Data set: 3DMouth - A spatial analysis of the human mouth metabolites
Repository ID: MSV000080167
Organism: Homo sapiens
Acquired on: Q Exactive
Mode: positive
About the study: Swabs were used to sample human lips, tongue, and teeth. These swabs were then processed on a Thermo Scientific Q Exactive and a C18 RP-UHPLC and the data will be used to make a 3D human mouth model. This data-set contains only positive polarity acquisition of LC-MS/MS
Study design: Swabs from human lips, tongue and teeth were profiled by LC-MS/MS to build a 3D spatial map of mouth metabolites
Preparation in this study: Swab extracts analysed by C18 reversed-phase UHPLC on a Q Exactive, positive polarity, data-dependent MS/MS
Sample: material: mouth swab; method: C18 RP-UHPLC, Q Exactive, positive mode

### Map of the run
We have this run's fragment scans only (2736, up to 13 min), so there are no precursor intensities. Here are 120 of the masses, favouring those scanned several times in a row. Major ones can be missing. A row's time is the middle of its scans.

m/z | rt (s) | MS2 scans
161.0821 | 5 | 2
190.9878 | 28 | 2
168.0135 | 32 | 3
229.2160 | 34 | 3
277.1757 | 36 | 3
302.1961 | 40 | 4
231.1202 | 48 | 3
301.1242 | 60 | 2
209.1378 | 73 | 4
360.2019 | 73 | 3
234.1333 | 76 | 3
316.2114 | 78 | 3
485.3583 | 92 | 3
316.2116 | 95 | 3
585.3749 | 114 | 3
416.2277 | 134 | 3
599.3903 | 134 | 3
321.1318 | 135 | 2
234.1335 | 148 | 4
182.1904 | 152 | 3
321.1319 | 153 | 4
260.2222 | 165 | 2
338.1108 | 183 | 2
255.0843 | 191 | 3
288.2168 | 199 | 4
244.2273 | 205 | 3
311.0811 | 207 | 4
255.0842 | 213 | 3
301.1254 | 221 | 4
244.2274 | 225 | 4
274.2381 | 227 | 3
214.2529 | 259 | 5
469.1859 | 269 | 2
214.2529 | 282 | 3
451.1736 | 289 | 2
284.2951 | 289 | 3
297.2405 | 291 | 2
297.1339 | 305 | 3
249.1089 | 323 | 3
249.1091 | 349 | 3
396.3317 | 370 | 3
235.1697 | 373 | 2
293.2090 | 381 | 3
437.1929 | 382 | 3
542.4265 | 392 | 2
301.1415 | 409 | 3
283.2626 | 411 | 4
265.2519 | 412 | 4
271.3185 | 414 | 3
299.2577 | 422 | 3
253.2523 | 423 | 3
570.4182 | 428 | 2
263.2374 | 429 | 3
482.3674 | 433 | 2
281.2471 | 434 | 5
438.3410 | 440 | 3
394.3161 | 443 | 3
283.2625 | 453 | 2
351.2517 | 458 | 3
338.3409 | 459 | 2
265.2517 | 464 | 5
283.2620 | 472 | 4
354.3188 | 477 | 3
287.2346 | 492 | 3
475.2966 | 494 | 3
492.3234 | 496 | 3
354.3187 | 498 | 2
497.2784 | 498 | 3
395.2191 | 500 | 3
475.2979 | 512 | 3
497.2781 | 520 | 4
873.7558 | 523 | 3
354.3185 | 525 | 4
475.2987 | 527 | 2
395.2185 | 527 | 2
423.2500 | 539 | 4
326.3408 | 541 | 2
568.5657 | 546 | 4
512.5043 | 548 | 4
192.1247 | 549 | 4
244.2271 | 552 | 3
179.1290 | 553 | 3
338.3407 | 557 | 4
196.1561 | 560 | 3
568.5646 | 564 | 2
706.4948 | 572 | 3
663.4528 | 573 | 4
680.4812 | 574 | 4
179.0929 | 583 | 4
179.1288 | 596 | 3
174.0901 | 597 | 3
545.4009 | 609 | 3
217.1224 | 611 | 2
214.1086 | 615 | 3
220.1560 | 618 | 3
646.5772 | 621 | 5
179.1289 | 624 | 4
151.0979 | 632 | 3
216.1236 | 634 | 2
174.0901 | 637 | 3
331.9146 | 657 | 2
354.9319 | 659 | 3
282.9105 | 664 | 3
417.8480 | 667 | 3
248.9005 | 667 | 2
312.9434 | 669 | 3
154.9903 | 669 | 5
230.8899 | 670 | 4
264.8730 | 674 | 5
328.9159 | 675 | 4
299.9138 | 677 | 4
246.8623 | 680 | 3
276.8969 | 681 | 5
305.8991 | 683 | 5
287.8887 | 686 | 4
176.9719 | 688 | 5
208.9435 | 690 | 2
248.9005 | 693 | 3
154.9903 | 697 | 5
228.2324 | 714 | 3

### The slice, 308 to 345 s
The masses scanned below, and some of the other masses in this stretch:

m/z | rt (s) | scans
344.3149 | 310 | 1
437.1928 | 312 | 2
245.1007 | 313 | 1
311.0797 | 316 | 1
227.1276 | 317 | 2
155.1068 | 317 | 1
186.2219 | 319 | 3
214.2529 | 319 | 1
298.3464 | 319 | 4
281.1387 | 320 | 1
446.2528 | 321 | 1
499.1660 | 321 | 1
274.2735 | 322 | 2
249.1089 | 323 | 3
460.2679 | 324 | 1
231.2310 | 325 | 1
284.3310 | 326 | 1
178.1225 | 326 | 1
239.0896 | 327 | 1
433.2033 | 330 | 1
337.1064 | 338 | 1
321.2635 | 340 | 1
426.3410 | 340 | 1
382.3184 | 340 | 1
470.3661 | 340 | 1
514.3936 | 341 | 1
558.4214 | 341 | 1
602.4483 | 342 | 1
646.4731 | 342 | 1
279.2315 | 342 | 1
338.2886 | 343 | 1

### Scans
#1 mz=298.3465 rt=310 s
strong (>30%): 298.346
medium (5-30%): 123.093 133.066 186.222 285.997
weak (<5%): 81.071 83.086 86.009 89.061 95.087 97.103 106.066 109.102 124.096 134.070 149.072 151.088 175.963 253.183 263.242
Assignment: Ion formula probably C20H44N+.

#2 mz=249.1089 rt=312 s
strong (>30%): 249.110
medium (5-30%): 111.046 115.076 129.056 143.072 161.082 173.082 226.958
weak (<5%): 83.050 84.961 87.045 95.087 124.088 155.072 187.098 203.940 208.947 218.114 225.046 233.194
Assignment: Ion formula probably C12H18NaO4+. This scan alone may not settle the call.
Annotated peaks:
249.110 C12H18NaO4+ precursor
187.098 C9H15O4+ (loss of C3H3Na)
173.082 C8H13O4+ (loss of C4H5Na)
161.082 C7H13O4+ (loss of C5H5Na)
155.072 C8H11O3+ (loss of C4H7NaO)
143.072 C7H11O3+
129.056 C6H9O3+
115.076 C6H11O2+
111.046 C6H7O2+
95.087 C7H11+
87.045 C4H7O2+
83.050 C5H7O+

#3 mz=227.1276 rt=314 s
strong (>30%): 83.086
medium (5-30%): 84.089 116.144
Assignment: Ion formula probably C12H19O4+. May be an in-source fragment.
Annotated peaks:
83.086 C6H11+

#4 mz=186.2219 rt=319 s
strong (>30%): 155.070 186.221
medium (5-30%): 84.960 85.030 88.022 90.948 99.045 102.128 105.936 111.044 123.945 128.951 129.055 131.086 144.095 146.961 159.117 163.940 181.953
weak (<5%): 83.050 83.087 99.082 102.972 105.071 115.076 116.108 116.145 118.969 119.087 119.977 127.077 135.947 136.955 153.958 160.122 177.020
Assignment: Composition C12H28N+; not identified further. May be an in-source fragment.

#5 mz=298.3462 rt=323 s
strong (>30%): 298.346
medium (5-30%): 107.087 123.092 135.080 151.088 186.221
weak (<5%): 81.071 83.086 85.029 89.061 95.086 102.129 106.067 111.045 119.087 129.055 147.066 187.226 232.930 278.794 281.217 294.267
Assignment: Ion formula probably C20H44N+.

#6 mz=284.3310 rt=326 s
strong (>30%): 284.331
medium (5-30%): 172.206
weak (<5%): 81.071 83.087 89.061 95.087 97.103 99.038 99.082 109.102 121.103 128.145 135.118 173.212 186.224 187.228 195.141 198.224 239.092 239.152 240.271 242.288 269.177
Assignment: Ion formula probably C19H42N+. This scan alone may not settle the call.

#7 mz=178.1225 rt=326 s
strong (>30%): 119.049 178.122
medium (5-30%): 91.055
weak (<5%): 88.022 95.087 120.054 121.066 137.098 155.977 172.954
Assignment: Composition C11H16NO+; not identified further. This scan alone may not settle the call.
Annotated peaks:
178.122 C11H16NO+ precursor
137.098 C9H13O+ (loss of C2H3N)
121.066 C8H9O+ (loss of C3H7N)
119.049 C8H7O+ (loss of C3H9N)
95.087 C7H11+ (loss of C4H5NO)
91.055 C7H7+ (loss of C4H9NO)

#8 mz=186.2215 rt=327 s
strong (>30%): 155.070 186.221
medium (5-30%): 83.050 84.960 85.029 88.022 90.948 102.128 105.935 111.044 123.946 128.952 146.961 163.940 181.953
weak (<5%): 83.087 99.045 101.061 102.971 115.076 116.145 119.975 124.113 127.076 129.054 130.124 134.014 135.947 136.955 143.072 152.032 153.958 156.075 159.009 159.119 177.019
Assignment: Composition C12H28N+; not identified further. May be an in-source fragment.

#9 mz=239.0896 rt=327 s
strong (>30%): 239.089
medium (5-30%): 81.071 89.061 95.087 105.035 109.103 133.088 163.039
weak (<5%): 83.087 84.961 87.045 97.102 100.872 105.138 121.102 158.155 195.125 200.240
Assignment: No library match. Ranked ion formulas (unconfirmed): C12H15O5+ 0.41. By mass alone: 109.103 C8H13+, 97.102 C7H13+, 95.087 C7H11+, 89.061 C4H9O2+, 87.045 C4H7O2+, 83.087 C6H11+, 81.071 C6H9+. Commonly read as 89.061 (polyethylene glycol unit), though other structures fit.

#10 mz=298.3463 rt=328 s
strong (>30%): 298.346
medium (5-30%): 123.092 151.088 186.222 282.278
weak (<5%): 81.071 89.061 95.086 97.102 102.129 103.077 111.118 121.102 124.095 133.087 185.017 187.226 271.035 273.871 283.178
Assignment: Composition C20H44N+; not identified further. This scan alone may not settle the call.

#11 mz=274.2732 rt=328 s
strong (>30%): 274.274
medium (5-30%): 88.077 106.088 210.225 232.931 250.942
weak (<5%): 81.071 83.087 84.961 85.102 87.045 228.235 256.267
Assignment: Composition C16H36NO2+; not identified further. This scan alone may not settle the call.
Annotated peaks:
274.274 C16H36NO2+ precursor
256.267 C16H34NO+ (loss of H2O)
228.235 C14H30NO+ (loss of C2H6O)
210.225 C14H28N+
87.045 C4H7O2+
85.102 C6H13+
83.087 C6H11+
81.071 C6H9+

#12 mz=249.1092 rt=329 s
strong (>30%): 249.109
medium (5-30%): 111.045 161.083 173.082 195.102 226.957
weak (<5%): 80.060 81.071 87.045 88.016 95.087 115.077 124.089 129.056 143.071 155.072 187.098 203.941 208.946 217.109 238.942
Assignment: Ion formula probably C12H18NaO4+. This scan alone may not settle the call.
Possible structures for C12H18O4 [M+Na]+ (probability):
diethyl 2-methylidenecyclopentane-1,1-dicarboxylate, C=C1CCCC1(C(=O)OCC)C(=O)OCC: 0.10
something else: 0.90
Annotated peaks:
249.109 C12H18NaO4+ precursor
187.098 C9H15O4+ (loss of C3H3Na)
173.082 C8H13O4+ (loss of C4H5Na)
161.083 C7H13O4+ (loss of C5H5Na)
155.072 C8H11O3+ (loss of C4H7NaO)
143.071 C7H11O3+
129.056 C6H9O3+
115.077 C6H11O2+
111.045 C6H7O2+
95.087 C7H11+
87.045 C4H7O2+
81.071 C6H9+

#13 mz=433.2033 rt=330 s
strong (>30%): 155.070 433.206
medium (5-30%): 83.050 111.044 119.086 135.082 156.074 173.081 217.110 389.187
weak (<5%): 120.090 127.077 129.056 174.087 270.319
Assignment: Tentatively 1,4,7,14,17,20-hexaoxacyclohexacosane-8,13,21,26-tetrone, O=C1CCCCC(=O)OCCOCCOC(=O)CCCCC(=O)OCCOCCO1 (C20H32O10, [M+H]+). Class: Carboxylic acids and derivatives.
Possible structures for C20H32O10 [M+H]+ (probability):
1,4,7,14,17,20-hexaoxacyclohexacosane-8,13,21,26-tetrone, O=C1CCCCC(=O)OCCOCCOC(=O)CCCCC(=O)OCCOCCO1: 0.64
something else: 0.36
Annotated peaks:
433.206 C20H33O10+ precursor
173.081 C8H13O4+
155.070 C8H11O3+
135.082 C9H11O+
119.086 C9H11+
111.044 C6H7O2+
83.050 C5H7O+

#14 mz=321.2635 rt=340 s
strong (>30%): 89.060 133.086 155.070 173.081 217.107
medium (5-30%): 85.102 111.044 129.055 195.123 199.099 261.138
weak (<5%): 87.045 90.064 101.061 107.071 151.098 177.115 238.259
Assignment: Tentatively 2-[2-[2-(2-nonoxyethoxy)ethoxy]ethoxy]ethanol, CCCCCCCCCOCCOCCOCCOCCO (C17H36O5, [M+H]+).
Possible structures for C17H36O5 [M+H]+ (probability):
2-[2-[2-(2-nonoxyethoxy)ethoxy]ethoxy]ethanol, CCCCCCCCCOCCOCCOCCOCCO: 0.53
2-[2-[2-[2-(3-methyloctoxy)ethoxy]ethoxy]ethoxy]ethanol, CCCCCC(C)CCOCCOCCOCCOCCO: 0.04
something else: 0.43
Annotated peaks:
195.123 C8H19O5+
129.055 C6H9O3+
111.044 C6H7O2+
87.045 C4H7O2+
85.102 C6H13+

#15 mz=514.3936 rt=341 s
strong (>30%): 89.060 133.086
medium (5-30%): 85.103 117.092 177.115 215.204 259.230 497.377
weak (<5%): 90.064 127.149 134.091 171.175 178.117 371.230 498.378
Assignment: Composition C25H56NO9+; not identified further. Class: Organooxygen compounds.
Annotated peaks:
215.204 C13H27O2+
133.086 C6H13O3+
117.092 C6H13O2+
89.060 C4H9O2+
85.103 C6H13+

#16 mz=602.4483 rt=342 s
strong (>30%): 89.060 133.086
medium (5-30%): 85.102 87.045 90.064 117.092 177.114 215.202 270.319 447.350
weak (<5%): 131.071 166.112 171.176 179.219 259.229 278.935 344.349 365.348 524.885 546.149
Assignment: Ion C29H64NO11+, likely [M+NH4]+ of C29H60O11; structure open. Class: Organooxygen compounds.
Possible structures for C29H60O11 [M+NH4]+ (probability):
CCCCCCCCCOCCOCCOCCOCCOCCOCCOCCOCCOCCOCCO: 0.49
something else: 0.51
Annotated peaks:
270.319 C18H40N+
259.229 C15H31O3+
215.202 C13H27O2+
177.114 C8H17O4+
133.086 C6H13O3+
131.071 C6H11O3+
117.092 C6H13O2+
89.060 C4H9O2+
87.045 C4H7O2+
85.102 C6H13+

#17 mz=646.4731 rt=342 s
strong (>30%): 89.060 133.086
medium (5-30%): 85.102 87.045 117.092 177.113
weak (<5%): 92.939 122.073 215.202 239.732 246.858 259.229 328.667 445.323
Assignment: Tentatively CCCCCCCCCOCCOCCOCCOCCOCCOCCOCCOCCOCCOCCOCCO (C31H64O12, [M+NH4]+). Class: Organooxygen compounds.
Possible structures for C31H64O12 [M+NH4]+ (probability):
CCCCCCCCCOCCOCCOCCOCCOCCOCCOCCOCCOCCOCCOCCO: 0.67
something else: 0.33
Annotated peaks:
259.229 C15H31O3+
215.202 C13H27O2+
177.113 C8H17O4+
133.086 C6H13O3+
117.092 C6H13O2+
89.060 C4H9O2+
87.045 C4H7O2+
85.102 C6H13+

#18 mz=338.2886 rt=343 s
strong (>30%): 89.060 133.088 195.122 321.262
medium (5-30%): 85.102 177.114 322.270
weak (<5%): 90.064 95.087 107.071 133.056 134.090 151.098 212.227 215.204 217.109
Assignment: Appears at about the same time as scan 14, and together they fit one molecule, C17H36O5, as [M+H]+ there and [M+NH4]+ here. The ion is then C17H40NO5+.
Possible structures for C17H36O5 [M+NH4]+ (probability):
2-[2-[2-(2-nonoxyethoxy)ethoxy]ethoxy]ethanol, CCCCCCCCCOCCOCCOCCOCCO: 0.34
2-[2-[2-[2-(7-methyloctoxy)ethoxy]ethoxy]ethoxy]ethanol, CC(C)CCCCCCOCCOCCOCCOCCO: 0.06
something else: 0.60
Annotated peaks:
321.262 C17H37O5+ (loss of NH3)
195.122 C8H19O5+
151.098 C6H15O4+
107.071 C4H11O3+
85.102 C6H13+

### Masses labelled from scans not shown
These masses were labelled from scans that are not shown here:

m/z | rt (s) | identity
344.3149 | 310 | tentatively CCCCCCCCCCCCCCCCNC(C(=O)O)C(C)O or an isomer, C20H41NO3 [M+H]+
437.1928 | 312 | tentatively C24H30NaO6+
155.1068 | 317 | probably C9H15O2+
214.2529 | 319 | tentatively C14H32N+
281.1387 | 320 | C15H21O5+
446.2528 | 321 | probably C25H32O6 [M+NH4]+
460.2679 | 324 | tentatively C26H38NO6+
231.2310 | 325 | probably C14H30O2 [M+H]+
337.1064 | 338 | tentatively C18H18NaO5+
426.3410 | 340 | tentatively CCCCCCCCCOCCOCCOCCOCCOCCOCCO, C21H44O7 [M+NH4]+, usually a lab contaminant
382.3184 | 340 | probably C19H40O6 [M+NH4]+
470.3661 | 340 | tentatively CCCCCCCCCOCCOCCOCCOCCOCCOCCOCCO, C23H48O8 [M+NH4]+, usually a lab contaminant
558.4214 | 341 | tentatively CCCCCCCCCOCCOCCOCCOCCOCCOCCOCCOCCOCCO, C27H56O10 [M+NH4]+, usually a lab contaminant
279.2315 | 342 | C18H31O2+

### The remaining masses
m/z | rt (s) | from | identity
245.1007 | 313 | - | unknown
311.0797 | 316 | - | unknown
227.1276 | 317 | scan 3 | tentatively C12H19O4+
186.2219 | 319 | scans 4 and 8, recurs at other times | probably C12H28N+ (perhaps background, or a peak's tail)
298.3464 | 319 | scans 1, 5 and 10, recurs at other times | tentatively C20H44N+ (perhaps background, or a peak's tail)
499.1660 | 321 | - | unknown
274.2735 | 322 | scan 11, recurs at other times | probably C16H36NO2+ (perhaps background, or a peak's tail)
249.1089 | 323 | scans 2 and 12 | tentatively C12H18NaO4+
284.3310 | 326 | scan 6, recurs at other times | tentatively C19H42N+ (perhaps background, or a peak's tail)
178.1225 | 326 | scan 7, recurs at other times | probably C11H16NO+ (perhaps background, or a peak's tail)
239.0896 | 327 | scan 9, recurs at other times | unknown (perhaps background, or a peak's tail)
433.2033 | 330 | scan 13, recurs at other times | tentatively 1,4,7,14,17,20-hexaoxacyclohexacosane-8,13,21,26-tetrone, C20H32O10 [M+H]+, usually a lab contaminant (perhaps background, or a peak's tail)
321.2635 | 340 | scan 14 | tentatively 2-[2-[2-(2-nonoxyethoxy)ethoxy]ethoxy]ethanol, C17H36O5 [M+H]+, usually a lab contaminant
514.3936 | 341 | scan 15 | C25H56NO9+, in a PEG-type series, so probably a contaminant
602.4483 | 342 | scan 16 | probably C29H60O11 [M+NH4]+, in a PEG-type series, so probably a contaminant
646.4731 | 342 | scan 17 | tentatively CCCCCCCCCOCCOCCOCCOCCOCCOCCOCCOCCOCCOCCOCCO, C31H64O12 [M+NH4]+, usually a lab contaminant
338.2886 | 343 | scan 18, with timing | probably [M+NH4]+ of the molecule that gives 321.2635 (C17H36O5), usually a lab contaminant

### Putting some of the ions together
- At 340 s, 2 masses probably come from one molecule, tentatively 2-[2-[2-(2-nonoxyethoxy)ethoxy]ethoxy]ethanol (C17H36O5), usually a lab contaminant: 321.2635 [M+H]+ and 338.2886 [M+NH4]+.